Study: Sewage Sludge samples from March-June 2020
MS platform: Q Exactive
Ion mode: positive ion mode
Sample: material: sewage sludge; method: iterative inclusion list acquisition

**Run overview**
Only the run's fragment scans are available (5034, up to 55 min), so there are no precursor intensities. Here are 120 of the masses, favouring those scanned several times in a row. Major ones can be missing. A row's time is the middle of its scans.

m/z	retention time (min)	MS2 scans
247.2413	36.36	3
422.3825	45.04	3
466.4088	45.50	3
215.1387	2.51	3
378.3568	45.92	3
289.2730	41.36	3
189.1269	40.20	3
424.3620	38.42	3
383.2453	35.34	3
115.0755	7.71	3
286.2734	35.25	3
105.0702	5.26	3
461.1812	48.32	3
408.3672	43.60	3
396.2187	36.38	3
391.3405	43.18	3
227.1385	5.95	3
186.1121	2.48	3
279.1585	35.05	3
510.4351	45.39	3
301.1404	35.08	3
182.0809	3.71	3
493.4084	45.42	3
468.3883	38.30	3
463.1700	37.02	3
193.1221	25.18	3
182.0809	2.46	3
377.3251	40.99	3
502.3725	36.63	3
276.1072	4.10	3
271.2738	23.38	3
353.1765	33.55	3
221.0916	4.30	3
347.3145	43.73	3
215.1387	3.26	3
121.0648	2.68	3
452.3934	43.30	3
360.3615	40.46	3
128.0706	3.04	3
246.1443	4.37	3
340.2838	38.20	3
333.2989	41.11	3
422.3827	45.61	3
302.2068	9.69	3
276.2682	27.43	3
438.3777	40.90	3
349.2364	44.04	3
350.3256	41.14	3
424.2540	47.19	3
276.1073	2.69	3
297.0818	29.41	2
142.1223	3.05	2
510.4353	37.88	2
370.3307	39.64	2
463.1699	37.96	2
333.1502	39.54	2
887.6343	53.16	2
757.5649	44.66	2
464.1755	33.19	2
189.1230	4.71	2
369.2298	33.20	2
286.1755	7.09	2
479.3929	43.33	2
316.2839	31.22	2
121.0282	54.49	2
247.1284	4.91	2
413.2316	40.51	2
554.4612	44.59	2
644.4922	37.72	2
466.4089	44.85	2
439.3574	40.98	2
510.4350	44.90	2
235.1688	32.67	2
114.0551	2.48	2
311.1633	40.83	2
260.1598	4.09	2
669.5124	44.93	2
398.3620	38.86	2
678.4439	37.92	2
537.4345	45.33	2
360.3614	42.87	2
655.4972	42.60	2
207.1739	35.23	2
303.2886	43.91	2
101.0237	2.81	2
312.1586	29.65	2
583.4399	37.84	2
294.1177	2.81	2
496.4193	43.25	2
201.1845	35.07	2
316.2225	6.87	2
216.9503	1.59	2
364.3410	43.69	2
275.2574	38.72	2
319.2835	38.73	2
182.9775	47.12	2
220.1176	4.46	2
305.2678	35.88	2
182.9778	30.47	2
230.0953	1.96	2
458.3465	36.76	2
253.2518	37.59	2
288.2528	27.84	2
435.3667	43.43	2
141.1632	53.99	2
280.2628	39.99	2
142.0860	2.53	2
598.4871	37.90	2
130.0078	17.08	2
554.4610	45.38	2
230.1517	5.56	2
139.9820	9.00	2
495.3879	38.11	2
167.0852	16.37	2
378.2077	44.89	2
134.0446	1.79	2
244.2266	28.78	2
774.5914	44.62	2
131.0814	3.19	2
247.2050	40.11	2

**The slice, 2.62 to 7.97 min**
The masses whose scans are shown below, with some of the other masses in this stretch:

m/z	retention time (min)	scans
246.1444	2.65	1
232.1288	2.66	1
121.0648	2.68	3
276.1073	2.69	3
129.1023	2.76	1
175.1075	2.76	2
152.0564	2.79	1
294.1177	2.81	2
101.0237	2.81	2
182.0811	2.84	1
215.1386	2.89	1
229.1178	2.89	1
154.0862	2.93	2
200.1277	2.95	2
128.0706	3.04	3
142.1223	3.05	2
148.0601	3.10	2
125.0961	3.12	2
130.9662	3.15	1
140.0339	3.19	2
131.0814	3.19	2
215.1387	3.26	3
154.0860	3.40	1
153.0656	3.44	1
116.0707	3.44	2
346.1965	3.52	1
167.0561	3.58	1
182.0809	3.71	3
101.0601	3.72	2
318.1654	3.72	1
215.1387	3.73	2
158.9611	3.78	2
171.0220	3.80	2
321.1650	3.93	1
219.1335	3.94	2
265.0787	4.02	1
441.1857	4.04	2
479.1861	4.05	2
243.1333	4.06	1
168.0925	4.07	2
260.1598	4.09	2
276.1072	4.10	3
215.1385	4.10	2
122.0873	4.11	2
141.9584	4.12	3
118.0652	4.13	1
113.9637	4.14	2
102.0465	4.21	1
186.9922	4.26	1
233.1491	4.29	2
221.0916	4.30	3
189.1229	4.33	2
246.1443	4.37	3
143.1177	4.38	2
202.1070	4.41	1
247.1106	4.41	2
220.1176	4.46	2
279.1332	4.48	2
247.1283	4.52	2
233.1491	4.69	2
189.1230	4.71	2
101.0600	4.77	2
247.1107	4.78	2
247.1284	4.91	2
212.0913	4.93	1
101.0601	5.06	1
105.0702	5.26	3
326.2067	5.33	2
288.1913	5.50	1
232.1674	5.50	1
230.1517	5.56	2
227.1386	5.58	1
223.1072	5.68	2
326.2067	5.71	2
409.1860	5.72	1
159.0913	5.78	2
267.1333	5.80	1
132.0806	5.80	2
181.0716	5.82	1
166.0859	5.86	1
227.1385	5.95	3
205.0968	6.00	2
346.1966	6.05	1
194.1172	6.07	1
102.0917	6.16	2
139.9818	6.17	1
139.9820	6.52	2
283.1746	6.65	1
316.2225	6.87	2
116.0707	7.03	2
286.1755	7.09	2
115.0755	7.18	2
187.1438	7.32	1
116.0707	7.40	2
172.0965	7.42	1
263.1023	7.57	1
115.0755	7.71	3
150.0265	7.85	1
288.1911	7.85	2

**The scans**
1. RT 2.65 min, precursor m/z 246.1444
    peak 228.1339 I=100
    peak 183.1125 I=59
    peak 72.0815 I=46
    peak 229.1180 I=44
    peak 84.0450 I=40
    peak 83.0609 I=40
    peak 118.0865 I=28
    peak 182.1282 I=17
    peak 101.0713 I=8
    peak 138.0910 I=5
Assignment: Ion C10H20N3O4+, likely [M+H]+ of C10H19N3O4; structure open. (p = 0.99). Likely class: Carboxylic acids and derivatives.
Candidates for C10H19N3O4 [M+H]+, with the chance of each:
0.45 Glutaminyl-Valine, CC(C)C(NC(=O)C(N)CCC(N)=O)C(=O)O
0.55 something else
Peak formulas, by exact mass:
m/z 72.0815 C4H10N+
m/z 83.0609 C4H7N2+
m/z 84.0450 C4H6NO+
m/z 101.0713 C4H9N2O+
m/z 118.0865 C5H12NO2+
m/z 138.0910 C8H12NO+
m/z 182.1282 C9H16N3O+ loss of CH2O2 + H2O
m/z 183.1125 C9H15N2O2+ loss of CH5NO2
m/z 228.1339 C10H18N3O3+ loss of H2O
m/z 229.1180 C10H17N2O4+ loss of NH3

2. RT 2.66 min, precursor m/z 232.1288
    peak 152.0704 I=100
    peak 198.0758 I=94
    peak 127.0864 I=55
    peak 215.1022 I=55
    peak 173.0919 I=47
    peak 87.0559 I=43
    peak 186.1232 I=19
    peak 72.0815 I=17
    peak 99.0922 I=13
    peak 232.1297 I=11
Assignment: Ion C9H18N3O4+, likely [M+H]+ of C9H17N3O4; structure open. (p = 0.97). Likely class: Carboxylic acids and derivatives.
Candidates for C9H17N3O4 [M+H]+, with the chance of each:
0.32 Asn-Val, CC(C)C(NC(=O)C(N)CC(N)=O)C(=O)O
0.68 something else
Peak formulas, by exact mass:
m/z 72.0815 C4H10N+
m/z 87.0559 C3H7N2O+
m/z 99.0922 C5H11N2+
m/z 127.0864 C6H11N2O+
m/z 152.0704 C8H10NO2+
m/z 173.0919 C7H13N2O3+ loss of C2H5NO
m/z 186.1232 C8H16N3O2+ loss of CH2O2
m/z 215.1022 C9H15N2O4+ loss of NH3
m/z 232.1297 precursor

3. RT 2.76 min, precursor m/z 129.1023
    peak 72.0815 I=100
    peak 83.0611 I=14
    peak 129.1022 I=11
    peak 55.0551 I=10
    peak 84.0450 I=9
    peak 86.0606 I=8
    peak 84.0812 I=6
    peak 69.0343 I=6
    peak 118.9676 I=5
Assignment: Ion C6H13N2O+, likely [M+H]+ of C6H12N2O; structure open. (p = 0.82). Likely class: Carboxylic acids and derivatives.
Peak formulas, by exact mass:
m/z 55.0551 C4H7+ loss of C2H6N2O
m/z 69.0343 C4H5O+ loss of C2H8N2
m/z 72.0815 C4H10N+ loss of C2H3NO
m/z 83.0611 C4H7N2+ loss of C2H6O
m/z 84.0450 C4H6NO+ loss of C2H7N
m/z 84.0812 C5H10N+ loss of CH3NO
m/z 86.0606 C4H8NO+ loss of C2H5N
m/z 129.1022 precursor

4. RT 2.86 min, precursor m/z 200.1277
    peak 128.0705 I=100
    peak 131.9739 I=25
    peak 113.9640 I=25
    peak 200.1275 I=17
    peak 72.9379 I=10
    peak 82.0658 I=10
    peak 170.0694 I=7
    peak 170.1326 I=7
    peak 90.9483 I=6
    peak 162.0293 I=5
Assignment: Composition C10H18NO3+; not identified further. (p = 0.99).
Peak formulas, by exact mass:
m/z 82.0658 C5H8N+
m/z 128.0705 C6H10NO2+ loss of C4H8O
m/z 200.1275 precursor

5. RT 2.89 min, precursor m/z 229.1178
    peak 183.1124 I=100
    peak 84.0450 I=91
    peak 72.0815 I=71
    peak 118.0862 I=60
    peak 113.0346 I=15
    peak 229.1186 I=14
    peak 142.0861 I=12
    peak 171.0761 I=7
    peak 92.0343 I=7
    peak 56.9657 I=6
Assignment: Composition C10H17N2O4+; not identified further. (p = 1.00). Likely class: Carboxylic acids and derivatives.
Candidates for C10H16N2O4 [M+H]+, with the chance of each:
0.29 Pyroglutamylvaline, CC(C)C(NC(=O)C1CCC(=O)N1)C(=O)O
0.07 3-(3,6-dioxo-5-propan-2-ylpiperazin-2-yl)propanoic acid, CC(C)C1NC(=O)C(CCC(=O)O)NC1=O
0.64 something else
Peak formulas, by exact mass:
m/z 72.0815 C4H10N+
m/z 84.0450 C4H6NO+
m/z 92.0343 C2H6NO3+
m/z 113.0346 C4H5N2O2+
m/z 118.0862 C5H12NO2+
m/z 142.0861 C7H12NO2+ loss of C3H5NO2
m/z 171.0761 C7H11N2O3+ loss of C3H6O
m/z 183.1124 C9H15N2O2+ loss of CH2O2
m/z 229.1186 precursor

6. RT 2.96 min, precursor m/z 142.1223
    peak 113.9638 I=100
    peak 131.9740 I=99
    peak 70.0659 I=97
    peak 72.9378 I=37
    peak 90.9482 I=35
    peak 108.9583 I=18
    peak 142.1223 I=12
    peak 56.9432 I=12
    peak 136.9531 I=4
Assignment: Composition C8H16NO+; not identified further. Much of the strong signal is not assigned to this ion.

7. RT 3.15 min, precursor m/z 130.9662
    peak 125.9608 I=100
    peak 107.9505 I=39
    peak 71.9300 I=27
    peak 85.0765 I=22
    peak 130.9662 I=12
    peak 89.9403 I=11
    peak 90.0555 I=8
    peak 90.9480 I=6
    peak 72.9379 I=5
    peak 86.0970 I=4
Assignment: Reads as inorganic or metal-containing ion. (p = 0.80)

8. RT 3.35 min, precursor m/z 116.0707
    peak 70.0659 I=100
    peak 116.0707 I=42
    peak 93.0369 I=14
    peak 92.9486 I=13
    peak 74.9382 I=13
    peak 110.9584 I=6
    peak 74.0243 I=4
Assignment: Ion C5H10NO2+, likely [M+H]+ of C5H9NO2; structure open. (p = 0.93).
Candidates for C5H9NO2 [M+H]+, with the chance of each:
0.39 Proline, O=C(O)C1CCCN1
0.61 something else
Peak formulas, by exact mass:
m/z 70.0659 C4H8N+ loss of CH2O2
m/z 74.0243 C2H4NO2+ loss of C3H6
m/z 116.0707 precursor

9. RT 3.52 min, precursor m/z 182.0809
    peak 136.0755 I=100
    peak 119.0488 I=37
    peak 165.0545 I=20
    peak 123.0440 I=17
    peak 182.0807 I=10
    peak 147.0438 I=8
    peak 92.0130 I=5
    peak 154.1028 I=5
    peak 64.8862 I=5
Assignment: Likely Tyrosine, NC(Cc1ccc(O)cc1)C(=O)O (C9H11NO3, [M+H]+). (p = 0.90). Likely class: Carboxylic acids and derivatives.
Candidates for C9H11NO3 [M+H]+, with the chance of each:
0.90 Tyrosine, NC(Cc1ccc(O)cc1)C(=O)O
0.10 something else
Peak formulas, by exact mass:
m/z 119.0488 C8H7O+ loss of CH5NO2
m/z 123.0440 C7H7O2+ loss of C2H5NO
m/z 136.0755 C8H10NO+ tyrosine immonium
m/z 147.0438 C9H7O2+ loss of H2O + NH3
m/z 165.0545 C9H9O3+ loss of NH3
m/z 182.0807 precursor

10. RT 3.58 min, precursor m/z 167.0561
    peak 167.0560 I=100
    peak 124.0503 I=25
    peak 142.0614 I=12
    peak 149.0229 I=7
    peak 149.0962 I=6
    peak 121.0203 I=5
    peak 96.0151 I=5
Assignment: Ion C6H7N4O2+, likely [M+H]+ of C6H6N4O2; structure open. (p = 0.71).
Candidates for C6H6N4O2 [M+H]+, with the chance of each:
0.33 7-methylxanthine, Cn1cnc2nc(O)nc(O)c21
0.06 3-Methylxanthine, Cn1c(=O)[nH]c(=O)c2[nH]cnc21
0.04 1-methyl-7,9-dihydropurine-6,8-dione, Cn1cnc2[nH]c(=O)[nH]c2c1=O
0.57 something else
Peak formulas, by exact mass:
m/z 124.0503 C5H6N3O+ loss of HNCO
m/z 167.0560 precursor

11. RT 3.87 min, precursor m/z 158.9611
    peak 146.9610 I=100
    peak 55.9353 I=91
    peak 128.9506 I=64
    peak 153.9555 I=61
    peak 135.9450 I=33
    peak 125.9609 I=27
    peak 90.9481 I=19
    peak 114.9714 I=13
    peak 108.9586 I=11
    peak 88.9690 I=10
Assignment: Reads as inorganic or metal-containing ion. (p = 0.80)

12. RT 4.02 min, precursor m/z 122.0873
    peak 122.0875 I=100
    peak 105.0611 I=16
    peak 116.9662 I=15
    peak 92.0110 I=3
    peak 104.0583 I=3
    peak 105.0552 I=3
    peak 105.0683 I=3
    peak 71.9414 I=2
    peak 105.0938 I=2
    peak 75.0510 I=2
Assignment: Losses from the precursor: NH3 to 105.0611.

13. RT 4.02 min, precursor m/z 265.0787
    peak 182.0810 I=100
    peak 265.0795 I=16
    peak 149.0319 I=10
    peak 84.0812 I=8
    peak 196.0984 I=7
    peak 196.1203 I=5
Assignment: Likely Thymidine, Cc1cn(C2CC(O)C(CO)O2)c(=O)[nH]c1=O (C10H14N2O5, [M+Na]+). (p = 0.71). Likely class: Pyrimidine nucleosides. This ion alone may not settle the call.
Peak formulas, by exact mass:
m/z 84.0812 C5H10N+
m/z 149.0319 C5H6N2NaO2+
m/z 182.0810 C9H12NO3+ loss of CH2NNaO2
m/z 265.0795 precursor

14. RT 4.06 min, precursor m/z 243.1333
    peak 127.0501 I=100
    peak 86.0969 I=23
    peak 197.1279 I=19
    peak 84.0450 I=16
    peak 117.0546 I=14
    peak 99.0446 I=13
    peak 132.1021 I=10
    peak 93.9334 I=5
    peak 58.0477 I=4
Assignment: Ion C11H19N2O4+, likely [M+H]+ of C11H18N2O4; structure open. (p = 0.88).
Peak formulas, by exact mass:
m/z 84.0450 C4H6NO+
m/z 86.0969 C5H12N+
m/z 99.0446 C5H7O2+
m/z 117.0546 C5H9O3+
m/z 127.0501 C5H7N2O2+
m/z 132.1021 C6H14NO2+
m/z 197.1279 C10H17N2O2+ loss of CH2O2

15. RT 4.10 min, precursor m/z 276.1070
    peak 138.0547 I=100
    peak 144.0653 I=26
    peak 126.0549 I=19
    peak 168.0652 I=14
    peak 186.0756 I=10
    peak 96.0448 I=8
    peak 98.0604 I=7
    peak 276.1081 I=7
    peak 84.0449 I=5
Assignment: Likely N-Acetylmuramic Acid, CC(=O)NC1C(O)OC(CO)C(O)C1OC(C)C(=O)O or a close isomer (C11H19NO8, [M+H-H2O]+). (p = 0.82). Likely class: Organooxygen compounds.
Candidates, with the chance of each:
0.39 N-Acetylmuramic Acid, CC(=O)NC1C(O)OC(CO)C(O)C1OC(C)C(=O)O as [M+H-H2O]+
0.13 CC(O)=NC1C2OCC(O2)C(O)C1OC(C)C(=O)O as [M+H]+
0.48 something else
Peak formulas, by exact mass:
m/z 84.0449 C4H6NO+
m/z 96.0448 C5H6NO+
m/z 98.0604 C5H8NO+
m/z 126.0549 C6H8NO2+
m/z 138.0547 C7H8NO2+
m/z 144.0653 C6H10NO3+
m/z 168.0652 C8H10NO3+
m/z 186.0756 C8H12NO4+ loss of C3H6O3
m/z 276.1081 precursor

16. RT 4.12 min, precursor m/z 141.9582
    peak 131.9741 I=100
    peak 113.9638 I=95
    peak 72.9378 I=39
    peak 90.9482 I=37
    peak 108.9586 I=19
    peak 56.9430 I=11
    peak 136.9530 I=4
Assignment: Reads as inorganic or metal-containing ion. (p = 0.80)

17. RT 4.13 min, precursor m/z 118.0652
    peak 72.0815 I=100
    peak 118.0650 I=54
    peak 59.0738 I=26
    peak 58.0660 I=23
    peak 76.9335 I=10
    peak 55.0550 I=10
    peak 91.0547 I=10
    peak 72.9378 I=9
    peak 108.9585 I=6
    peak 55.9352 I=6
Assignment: Composition C8H8N+; not identified further. This scan alone may not settle the call.

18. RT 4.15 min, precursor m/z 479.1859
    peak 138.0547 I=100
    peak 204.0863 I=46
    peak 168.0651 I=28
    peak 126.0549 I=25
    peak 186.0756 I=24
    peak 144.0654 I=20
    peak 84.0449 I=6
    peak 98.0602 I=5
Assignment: Likely (NAG)(NAM)-None, CC(=O)NC1C(OC2C(CO)OC(O)C(NC(C)=O)C2OC(C)C(=O)O)OC(CO)C(O)C1O or a close isomer (C19H32N2O13, [M+H-H2O]+). (p = 0.82). Likely class: Organooxygen compounds.
Candidates, with the chance of each:
0.48 (NAG)(NAM)-None, CC(=O)NC1C(OC2C(CO)OC(O)C(NC(C)=O)C2OC(C)C(=O)O)OC(CO)C(O)C1O as [M+H-H2O]+
0.07 (NAG)(anNAM)-None, CC(=O)NC1C(OC2C3COC(O3)C(NC(C)=O)C2OC(C)C(=O)O)OC(CO)C(O)C1O as [M+H]+
0.07 beta-MurNAc-(1->4)-GlcpNAc, CC(=O)NC1C(O)OC(CO)C(OC2OC(CO)C(O)C(OC(C)C(=O)O)C2NC(C)=O)C1O as [M+H-H2O]+
0.03 CC(=O)NC1C(OC(=O)C(C)OC2C(O)C(CO)OC(O)C2NC(C)=O)OC(CO)C(O)C1O as [M+H-H2O]+
0.35 something else
Peak formulas, by exact mass:
m/z 84.0449 C4H6NO+
m/z 98.0602 C5H8NO+
m/z 126.0549 C6H8NO2+
m/z 138.0547 C7H8NO2+
m/z 144.0654 C6H10NO3+
m/z 168.0651 C8H10NO3+
m/z 186.0756 C8H12NO4+
m/z 204.0863 C8H14NO5+

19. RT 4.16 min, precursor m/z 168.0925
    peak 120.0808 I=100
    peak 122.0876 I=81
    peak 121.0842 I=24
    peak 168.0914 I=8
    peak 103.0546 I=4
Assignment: Losses from the precursor: CH2O2 to 122.0876.

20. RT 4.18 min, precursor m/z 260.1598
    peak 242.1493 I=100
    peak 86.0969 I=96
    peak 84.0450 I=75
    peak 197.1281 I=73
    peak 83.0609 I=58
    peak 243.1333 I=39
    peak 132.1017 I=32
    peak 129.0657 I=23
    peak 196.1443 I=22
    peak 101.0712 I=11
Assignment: Comes out with scan 14, and together they fit one molecule, C11H18N2O4, as [M+H]+ there and [M+NH4]+ here. So this ion is probably C11H22N3O4+.
Candidates for C11H21N3O4 [M+H]+, with the chance of each:
0.10 Gln-Ile, CCC(C)C(NC(=O)C(N)CCC(N)=O)C(=O)O
0.06 Gln-Leu, CC(C)CC(NC(=O)C(N)CCC(N)=O)C(=O)O
0.84 something else
Peak formulas, by exact mass:
m/z 83.0609 C4H7N2+
m/z 84.0450 C4H6NO+
m/z 86.0969 C5H12N+
m/z 101.0712 C4H9N2O+
m/z 129.0657 C5H9N2O2+
m/z 132.1017 C6H14NO2+
m/z 196.1443 C10H18N3O+ loss of CH2O2 + H2O
m/z 197.1281 C10H17N2O2+ loss of CH5NO2

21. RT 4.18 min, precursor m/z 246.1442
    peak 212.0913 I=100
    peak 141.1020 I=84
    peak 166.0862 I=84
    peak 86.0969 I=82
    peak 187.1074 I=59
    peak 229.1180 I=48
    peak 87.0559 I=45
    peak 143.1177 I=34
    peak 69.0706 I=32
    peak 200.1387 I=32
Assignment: Ion C10H20N3O4+, likely [M+H]+ of C10H19N3O4; structure open. (p = 0.99). Likely class: Carboxylic acids and derivatives.
Candidates for C10H19N3O4 [M+H]+, with the chance of each:
0.18 Asparaginyl-Isoleucine, CCC(C)C(NC(=O)C(N)CC(N)=O)C(=O)O
0.04 Asn-Leu, CC(C)CC(NC(=O)C(N)CC(N)=O)C(=O)O
0.78 something else
Peak formulas, by exact mass:
m/z 69.0706 C5H9+
m/z 86.0969 C5H12N+
m/z 87.0559 C3H7N2O+
m/z 141.1020 C7H13N2O+
m/z 143.1177 C7H15N2O+
m/z 166.0862 C9H12NO2+
m/z 187.1074 C8H15N2O3+ loss of C2H5NO
m/z 229.1180 C10H17N2O4+ loss of NH3

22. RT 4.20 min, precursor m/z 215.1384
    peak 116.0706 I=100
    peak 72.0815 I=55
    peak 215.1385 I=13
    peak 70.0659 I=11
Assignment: Likely Valylproline, CC(C)C(N)C(=O)N1CCCC1C(=O)O or a close isomer (C10H18N2O3, [M+H]+). (p = 0.76). Likely class: Carboxylic acids and derivatives.
Peak formulas, by exact mass:
m/z 70.0659 C4H8N+
m/z 72.0815 C4H10N+
m/z 116.0706 C5H10NO2+ loss of C5H9NO
m/z 215.1385 precursor

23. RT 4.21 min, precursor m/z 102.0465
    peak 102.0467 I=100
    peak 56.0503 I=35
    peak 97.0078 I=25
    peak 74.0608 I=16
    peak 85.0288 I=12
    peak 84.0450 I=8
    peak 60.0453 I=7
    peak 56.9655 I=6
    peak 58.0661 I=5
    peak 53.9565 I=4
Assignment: No confident match or formula.

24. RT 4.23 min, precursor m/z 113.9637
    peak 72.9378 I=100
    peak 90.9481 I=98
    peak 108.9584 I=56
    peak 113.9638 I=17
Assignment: Probably not a sample metabolite as such: iron adduct ion, FeC2H4NO+. (p = 0.97)

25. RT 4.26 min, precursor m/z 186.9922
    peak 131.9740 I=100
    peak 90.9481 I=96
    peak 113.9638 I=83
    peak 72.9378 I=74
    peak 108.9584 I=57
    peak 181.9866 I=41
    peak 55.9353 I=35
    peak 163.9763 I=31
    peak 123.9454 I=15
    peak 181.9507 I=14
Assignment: Reads as inorganic or metal-containing ion. (p = 0.80)

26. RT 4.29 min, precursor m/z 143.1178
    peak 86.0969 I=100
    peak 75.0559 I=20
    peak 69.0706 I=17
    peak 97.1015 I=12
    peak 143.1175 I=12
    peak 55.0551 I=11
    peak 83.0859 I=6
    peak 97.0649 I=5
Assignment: Ion C7H15N2O+, likely [M+H]+ of C7H14N2O; structure open. (p = 0.85).
Peak formulas, by exact mass:
m/z 55.0551 C4H7+ loss of C3H8N2O
m/z 69.0706 C5H9+ loss of C2H6N2O
m/z 75.0559 C2H7N2O+ loss of C5H8
m/z 83.0859 C6H11+ loss of CH4N2O
m/z 86.0969 C5H12N+ loss of C2H3NO
m/z 97.0649 C6H9O+ loss of CH6N2
m/z 143.1175 precursor

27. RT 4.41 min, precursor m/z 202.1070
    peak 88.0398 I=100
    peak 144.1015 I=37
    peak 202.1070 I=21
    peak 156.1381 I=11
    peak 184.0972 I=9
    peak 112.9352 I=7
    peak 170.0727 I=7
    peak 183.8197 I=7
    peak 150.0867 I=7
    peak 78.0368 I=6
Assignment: Composition C9H16NO4+; not identified further. This scan alone may not settle the call. (p = 0.98).
Peak formulas, by exact mass:
m/z 88.0398 C3H6NO2+
m/z 144.1015 C7H14NO2+ loss of C2H2O2
m/z 184.0972 C9H14NO3+ loss of H2O
m/z 202.1070 precursor

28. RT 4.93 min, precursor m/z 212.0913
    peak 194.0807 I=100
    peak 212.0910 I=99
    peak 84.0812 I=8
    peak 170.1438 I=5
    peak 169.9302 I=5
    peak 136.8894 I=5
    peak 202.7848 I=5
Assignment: Ion C10H14NO4+, likely [M+H]+ of C10H13NO4; structure open. (p = 0.79).
Peak formulas, by exact mass:
m/z 84.0812 C5H10N+
m/z 194.0807 C10H12NO3+ loss of H2O
m/z 212.0910 precursor

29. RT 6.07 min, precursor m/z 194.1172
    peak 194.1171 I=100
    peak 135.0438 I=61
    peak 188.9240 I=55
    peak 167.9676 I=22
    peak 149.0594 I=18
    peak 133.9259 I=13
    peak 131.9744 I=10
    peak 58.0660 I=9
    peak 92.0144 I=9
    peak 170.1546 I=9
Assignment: Composition C11H16NO2+; not identified further.

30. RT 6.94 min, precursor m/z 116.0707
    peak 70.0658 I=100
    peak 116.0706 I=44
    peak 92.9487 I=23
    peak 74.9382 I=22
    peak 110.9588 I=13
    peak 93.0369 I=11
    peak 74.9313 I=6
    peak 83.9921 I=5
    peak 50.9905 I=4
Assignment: Composition C5H10NO2+; not identified further. (p = 0.99). Likely class: Carboxylic acids and derivatives. Possibly formed in the source.
Peak formulas, by exact mass:
m/z 70.0658 C4H8N+ loss of CH2O2
m/z 116.0706 precursor

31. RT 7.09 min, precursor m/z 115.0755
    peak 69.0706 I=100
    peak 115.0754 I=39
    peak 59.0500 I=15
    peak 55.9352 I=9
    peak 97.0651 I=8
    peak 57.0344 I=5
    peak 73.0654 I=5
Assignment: Ion C6H11O2+, likely [M+H]+ of C6H10O2; structure open. (p = 0.98). Likely class: Lactones.
Candidates for C6H10O2 [M+H]+, with the chance of each:
0.35 Caprolactone, O=C1CCCCCO1
0.65 something else
Peak formulas, by exact mass:
m/z 57.0344 C3H5O+ loss of C3H6O
m/z 59.0500 C3H7O+ loss of C3H4O
m/z 69.0706 C5H9+ loss of CH2O2
m/z 73.0654 C4H9O+ loss of C2H2O
m/z 97.0651 C6H9O+ loss of H2O
m/z 115.0754 precursor

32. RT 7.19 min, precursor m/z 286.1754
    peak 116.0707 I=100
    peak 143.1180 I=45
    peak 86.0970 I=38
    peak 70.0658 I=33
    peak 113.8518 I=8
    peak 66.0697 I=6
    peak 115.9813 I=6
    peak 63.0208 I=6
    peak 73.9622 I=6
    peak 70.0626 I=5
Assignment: Ion C13H24N3O4+, likely [M+H]+ of C13H23N3O4; structure open. (p = 0.95). Likely class: Carboxylic acids and derivatives.
Candidates for C13H23N3O4 [M+H]+, with the chance of each:
0.46 Gly-Ile-Pro, CCC(C)C(NC(=O)CN)C(=O)N1CCCC1C(=O)O
0.04 Gly-Leu-Pro, CC(C)CC(NC(=O)CN)C(=O)N1CCCC1C(=O)O
0.50 something else
Peak formulas, by exact mass:
m/z 70.0658 C4H8N+
m/z 86.0970 C5H12N+
m/z 116.0707 C5H10NO2+
m/z 143.1180 C7H15N2O+

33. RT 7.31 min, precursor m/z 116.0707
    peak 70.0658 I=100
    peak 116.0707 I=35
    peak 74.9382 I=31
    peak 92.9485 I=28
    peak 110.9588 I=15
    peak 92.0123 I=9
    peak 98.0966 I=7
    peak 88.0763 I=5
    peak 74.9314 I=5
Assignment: [M+H]+ of C5H9NO2: Proline, O=C(O)C1CCCN1. (p = 0.95). Likely class: Carboxylic acids and derivatives.
Candidates for C5H9NO2 [M+H]+, with the chance of each:
0.95 Proline, O=C(O)C1CCCN1
0.05 something else
Peak formulas, by exact mass:
m/z 70.0658 C4H8N+ pyrrolinium (proline/pyrrolidine immonium)
m/z 88.0763 C4H10NO+ loss of CO
m/z 116.0707 precursor

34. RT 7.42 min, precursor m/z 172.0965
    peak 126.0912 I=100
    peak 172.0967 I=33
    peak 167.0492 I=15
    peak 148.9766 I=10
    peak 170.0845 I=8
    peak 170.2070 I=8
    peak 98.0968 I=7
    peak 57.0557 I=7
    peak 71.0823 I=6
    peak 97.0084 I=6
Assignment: Tentatively Levetiracetam acid, CCC(C(=O)O)N1CCCC1=O (C8H13NO3, [M+H]+). (p = 0.52). Likely class: Carboxylic acids and derivatives.
Candidates for C8H13NO3 [M+H]+, with the chance of each:
0.52 Levetiracetam acid, CCC(C(=O)O)N1CCCC1=O
0.48 something else
Peak formulas, by exact mass:
m/z 98.0968 C6H12N+ loss of C2H2O3
m/z 126.0912 C7H12NO+ loss of CH2O2
m/z 172.0967 precursor

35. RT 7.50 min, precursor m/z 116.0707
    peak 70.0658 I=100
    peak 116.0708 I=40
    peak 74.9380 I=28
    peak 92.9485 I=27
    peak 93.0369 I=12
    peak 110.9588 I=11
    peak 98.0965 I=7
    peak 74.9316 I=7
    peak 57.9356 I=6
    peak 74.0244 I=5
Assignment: [M+H]+ of C5H9NO2: Proline, O=C(O)C1CCCN1. (p = 0.96). Likely class: Carboxylic acids and derivatives.
Candidates for C5H9NO2 [M+H]+, with the chance of each:
0.96 Proline, O=C(O)C1CCCN1
0.04 something else
Peak formulas, by exact mass:
m/z 70.0658 C4H8N+ pyrrolinium (proline/pyrrolidine immonium)
m/z 74.0244 C2H4NO2+ loss of C3H6
m/z 116.0708 precursor

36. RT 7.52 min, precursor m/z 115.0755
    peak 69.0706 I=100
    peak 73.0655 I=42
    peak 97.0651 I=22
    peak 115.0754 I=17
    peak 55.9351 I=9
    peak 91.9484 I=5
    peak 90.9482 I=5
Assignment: Ion C6H11O2+, likely [M+H]+ of C6H10O2; structure open. (p = 0.98). Likely class: Lactones.
Candidates for C6H10O2 [M+H]+, with the chance of each:
0.35 Caprolactone, O=C1CCCCCO1
0.65 something else
Peak formulas, by exact mass:
m/z 69.0706 C5H9+ loss of CH2O2
m/z 73.0655 C4H9O+ loss of C2H2O
m/z 97.0651 C6H9O+ loss of H2O
m/z 115.0754 precursor

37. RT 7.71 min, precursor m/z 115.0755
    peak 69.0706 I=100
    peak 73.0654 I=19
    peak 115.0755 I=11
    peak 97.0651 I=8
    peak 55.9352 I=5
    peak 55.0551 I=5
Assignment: Ion C6H11O2+, likely [M+H]+ of C6H10O2; structure open. (p = 0.94). Likely class: Lactones.
Candidates for C6H10O2 [M+H]+, with the chance of each:
0.38 Caprolactone, O=C1CCCCCO1
0.07 5-Hexanolide, CC1CCCC(=O)O1
0.05 Gamma-Caprolactone, CCC1CCC(=O)O1
0.50 something else
Peak formulas, by exact mass:
m/z 55.0551 C4H7+ loss of C2H4O2
m/z 69.0706 C5H9+ loss of CH2O2
m/z 73.0654 C4H9O+ loss of C2H2O
m/z 97.0651 C6H9O+ loss of H2O
m/z 115.0755 precursor

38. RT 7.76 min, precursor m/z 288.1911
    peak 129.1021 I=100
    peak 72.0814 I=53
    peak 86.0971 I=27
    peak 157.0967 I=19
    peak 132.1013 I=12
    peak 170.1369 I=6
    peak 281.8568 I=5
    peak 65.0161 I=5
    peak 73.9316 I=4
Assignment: Ion C13H26N3O4+, likely [M+H]+ of C13H25N3O4; structure open. (p = 0.98). Likely class: Carboxylic acids and derivatives.
Candidates for C13H25N3O4 [M+H]+, with the chance of each:
0.32 Gly-Val-Leu, CC(C)CC(NC(=O)C(NC(=O)CN)C(C)C)C(=O)O
0.07 Gly-Val-Ile, CCC(C)C(NC(=O)C(NC(=O)CN)C(C)C)C(=O)O
0.61 something else
Peak formulas, by exact mass:
m/z 72.0814 C4H10N+
m/z 86.0971 C5H12N+
m/z 129.1021 C6H13N2O+
m/z 132.1013 C6H14NO2+
m/z 157.0967 C7H13N2O2+

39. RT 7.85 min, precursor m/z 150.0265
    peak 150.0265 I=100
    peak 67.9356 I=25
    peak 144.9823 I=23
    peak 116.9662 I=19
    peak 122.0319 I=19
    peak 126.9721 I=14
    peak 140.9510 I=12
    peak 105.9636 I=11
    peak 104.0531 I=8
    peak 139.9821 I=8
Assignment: Reads as inorganic or metal-containing ion. (p = 0.80)

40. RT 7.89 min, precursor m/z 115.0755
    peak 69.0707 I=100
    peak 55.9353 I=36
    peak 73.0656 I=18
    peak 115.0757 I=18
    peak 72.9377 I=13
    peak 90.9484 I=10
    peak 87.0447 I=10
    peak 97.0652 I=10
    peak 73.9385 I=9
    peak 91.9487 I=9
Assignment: Ion C6H11O2+, likely [M+H]+ of C6H10O2; structure open. (p = 0.98). Likely class: Lactones.
Candidates for C6H10O2 [M+H]+, with the chance of each:
0.35 Caprolactone, O=C1CCCCCO1
0.65 something else
Peak formulas, by exact mass:
m/z 69.0707 C5H9+ loss of CH2O2
m/z 73.0656 C4H9O+ loss of C2H2O
m/z 87.0447 C4H7O2+ loss of C2H4
m/z 97.0652 C6H9O+ loss of H2O
m/z 115.0757 precursor

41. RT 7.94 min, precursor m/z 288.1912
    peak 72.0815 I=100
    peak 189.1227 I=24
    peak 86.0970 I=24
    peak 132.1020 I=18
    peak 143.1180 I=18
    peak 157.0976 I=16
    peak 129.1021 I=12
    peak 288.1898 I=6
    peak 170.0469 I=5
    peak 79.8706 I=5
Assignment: Ion C13H26N3O4+, likely [M+H]+ of C13H25N3O4; structure open. (p = 0.99). Likely class: Polypeptides.
Candidates for C13H25N3O4 [M+H]+, with the chance of each:
0.36 Val-Gly-Ile, CCC(C)C(NC(=O)CNC(=O)C(N)C(C)C)C(=O)O
0.09 Val-Gly-Leu, CC(C)CC(NC(=O)CNC(=O)C(N)C(C)C)C(=O)O
0.55 something else
Peak formulas, by exact mass:
m/z 72.0815 C4H10N+
m/z 86.0970 C5H12N+
m/z 129.1021 C6H13N2O+
m/z 132.1020 C6H14NO2+
m/z 143.1180 C7H15N2O+
m/z 157.0976 C7H13N2O2+
m/z 288.1898 precursor

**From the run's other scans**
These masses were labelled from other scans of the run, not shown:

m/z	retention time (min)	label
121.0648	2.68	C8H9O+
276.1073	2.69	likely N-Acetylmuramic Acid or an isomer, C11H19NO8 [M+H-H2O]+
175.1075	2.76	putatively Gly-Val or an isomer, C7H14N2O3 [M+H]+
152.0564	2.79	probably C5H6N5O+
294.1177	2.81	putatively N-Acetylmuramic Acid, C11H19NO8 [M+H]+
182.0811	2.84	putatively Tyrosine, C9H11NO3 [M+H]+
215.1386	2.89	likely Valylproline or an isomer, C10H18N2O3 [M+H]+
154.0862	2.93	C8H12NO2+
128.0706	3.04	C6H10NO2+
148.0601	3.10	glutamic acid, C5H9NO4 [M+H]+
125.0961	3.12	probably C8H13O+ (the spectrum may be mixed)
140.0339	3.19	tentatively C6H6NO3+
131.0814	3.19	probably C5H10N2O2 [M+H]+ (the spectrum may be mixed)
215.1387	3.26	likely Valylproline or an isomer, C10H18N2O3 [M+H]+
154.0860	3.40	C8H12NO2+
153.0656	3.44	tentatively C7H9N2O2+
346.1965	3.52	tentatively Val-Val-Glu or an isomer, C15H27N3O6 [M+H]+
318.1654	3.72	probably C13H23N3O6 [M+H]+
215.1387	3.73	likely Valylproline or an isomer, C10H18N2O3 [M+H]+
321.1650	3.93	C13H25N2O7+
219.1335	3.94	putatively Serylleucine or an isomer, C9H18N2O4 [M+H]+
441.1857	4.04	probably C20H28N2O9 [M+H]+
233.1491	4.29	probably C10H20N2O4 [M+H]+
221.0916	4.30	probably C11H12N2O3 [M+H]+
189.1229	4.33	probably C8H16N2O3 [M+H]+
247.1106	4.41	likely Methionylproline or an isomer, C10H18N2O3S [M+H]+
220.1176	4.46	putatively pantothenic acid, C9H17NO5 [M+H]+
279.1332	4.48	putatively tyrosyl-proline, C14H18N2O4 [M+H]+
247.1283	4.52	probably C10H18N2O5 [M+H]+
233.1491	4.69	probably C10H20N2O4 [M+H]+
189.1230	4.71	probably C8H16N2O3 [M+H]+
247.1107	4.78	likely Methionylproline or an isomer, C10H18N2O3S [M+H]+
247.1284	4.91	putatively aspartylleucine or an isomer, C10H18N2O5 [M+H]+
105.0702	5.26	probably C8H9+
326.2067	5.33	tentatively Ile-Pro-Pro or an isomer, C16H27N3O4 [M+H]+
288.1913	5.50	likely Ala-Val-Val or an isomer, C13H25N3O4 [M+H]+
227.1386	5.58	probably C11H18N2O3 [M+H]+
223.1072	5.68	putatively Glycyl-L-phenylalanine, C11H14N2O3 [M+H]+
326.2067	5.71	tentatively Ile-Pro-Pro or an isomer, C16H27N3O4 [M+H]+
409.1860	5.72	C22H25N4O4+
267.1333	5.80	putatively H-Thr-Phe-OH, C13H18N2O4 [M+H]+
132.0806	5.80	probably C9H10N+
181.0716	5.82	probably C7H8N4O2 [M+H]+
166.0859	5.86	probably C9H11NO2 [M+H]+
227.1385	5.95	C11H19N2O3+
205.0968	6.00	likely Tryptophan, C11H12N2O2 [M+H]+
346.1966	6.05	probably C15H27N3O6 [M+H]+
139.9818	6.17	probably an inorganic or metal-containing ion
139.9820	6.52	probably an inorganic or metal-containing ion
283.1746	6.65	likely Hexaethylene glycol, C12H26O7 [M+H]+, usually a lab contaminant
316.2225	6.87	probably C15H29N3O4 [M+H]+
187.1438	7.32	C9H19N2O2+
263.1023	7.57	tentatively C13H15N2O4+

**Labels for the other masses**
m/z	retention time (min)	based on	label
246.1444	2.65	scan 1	probably C10H19N3O4 [M+H]+
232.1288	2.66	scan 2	probably C9H17N3O4 [M+H]+
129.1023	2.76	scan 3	probably C6H12N2O [M+H]+
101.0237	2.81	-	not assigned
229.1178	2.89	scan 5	C10H17N2O4+
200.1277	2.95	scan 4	C10H18NO3+
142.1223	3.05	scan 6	probably C8H16NO+ (the spectrum may be mixed)
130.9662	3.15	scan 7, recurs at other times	probably an inorganic or metal-containing ion (perhaps background, or a peak's tail)
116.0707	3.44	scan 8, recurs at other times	probably C5H9NO2 [M+H]+ (perhaps background, or a peak's tail)
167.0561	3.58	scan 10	probably C6H6N4O2 [M+H]+
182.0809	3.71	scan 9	likely Tyrosine, C9H11NO3 [M+H]+
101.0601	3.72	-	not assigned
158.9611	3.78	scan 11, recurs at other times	probably an inorganic or metal-containing ion (perhaps background, or a peak's tail)
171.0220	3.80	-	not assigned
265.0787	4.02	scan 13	likely Thymidine, C10H14N2O5 [M+Na]+
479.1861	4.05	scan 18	likely (NAG)(NAM)-None or an isomer, C19H32N2O13 [M+H-H2O]+
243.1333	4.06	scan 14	probably C11H18N2O4 [M+H]+
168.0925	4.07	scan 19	not assigned
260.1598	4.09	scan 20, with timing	probably [M+NH4]+ of the molecule that gives 243.1333 (C11H18N2O4)
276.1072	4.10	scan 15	likely N-Acetylmuramic Acid or an isomer, C11H19NO8 [M+H-H2O]+
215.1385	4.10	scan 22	likely Valylproline or an isomer, C10H18N2O3 [M+H]+
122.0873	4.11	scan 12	not assigned
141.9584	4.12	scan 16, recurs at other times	probably an inorganic or metal-containing ion (perhaps background, or a peak's tail)
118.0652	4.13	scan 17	probably C8H8N+
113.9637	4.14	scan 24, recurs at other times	probably an iron adduct ion (perhaps background, or a peak's tail)
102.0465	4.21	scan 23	not assigned
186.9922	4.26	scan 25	probably an inorganic or metal-containing ion
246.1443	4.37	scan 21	probably C10H19N3O4 [M+H]+
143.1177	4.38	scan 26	probably C7H14N2O [M+H]+
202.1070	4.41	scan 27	probably C9H16NO4+
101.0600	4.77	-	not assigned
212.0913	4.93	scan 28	probably C10H13NO4 [M+H]+
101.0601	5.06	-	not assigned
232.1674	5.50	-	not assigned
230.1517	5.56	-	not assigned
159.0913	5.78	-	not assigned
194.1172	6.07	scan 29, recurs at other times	probably C11H16NO2+ (perhaps background, or a peak's tail)
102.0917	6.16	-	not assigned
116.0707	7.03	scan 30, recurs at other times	C5H10NO2+ (perhaps background, or a peak's tail)
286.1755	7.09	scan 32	probably C13H23N3O4 [M+H]+
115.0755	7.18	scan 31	probably C6H10O2 [M+H]+
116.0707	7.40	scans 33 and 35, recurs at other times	Proline, C5H9NO2 [M+H]+ (perhaps background, or a peak's tail)
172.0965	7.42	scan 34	tentatively Levetiracetam acid, C8H13NO3 [M+H]+
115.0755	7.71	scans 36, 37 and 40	probably C6H10O2 [M+H]+
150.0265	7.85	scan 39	probably an inorganic or metal-containing ion
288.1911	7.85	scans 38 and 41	probably C13H25N3O4 [M+H]+

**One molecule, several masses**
- At 4.06 min, 2 masses probably come from one molecule, C11H18N2O4: 243.1333 [M+H]+ and 260.1598 [M+NH4]+.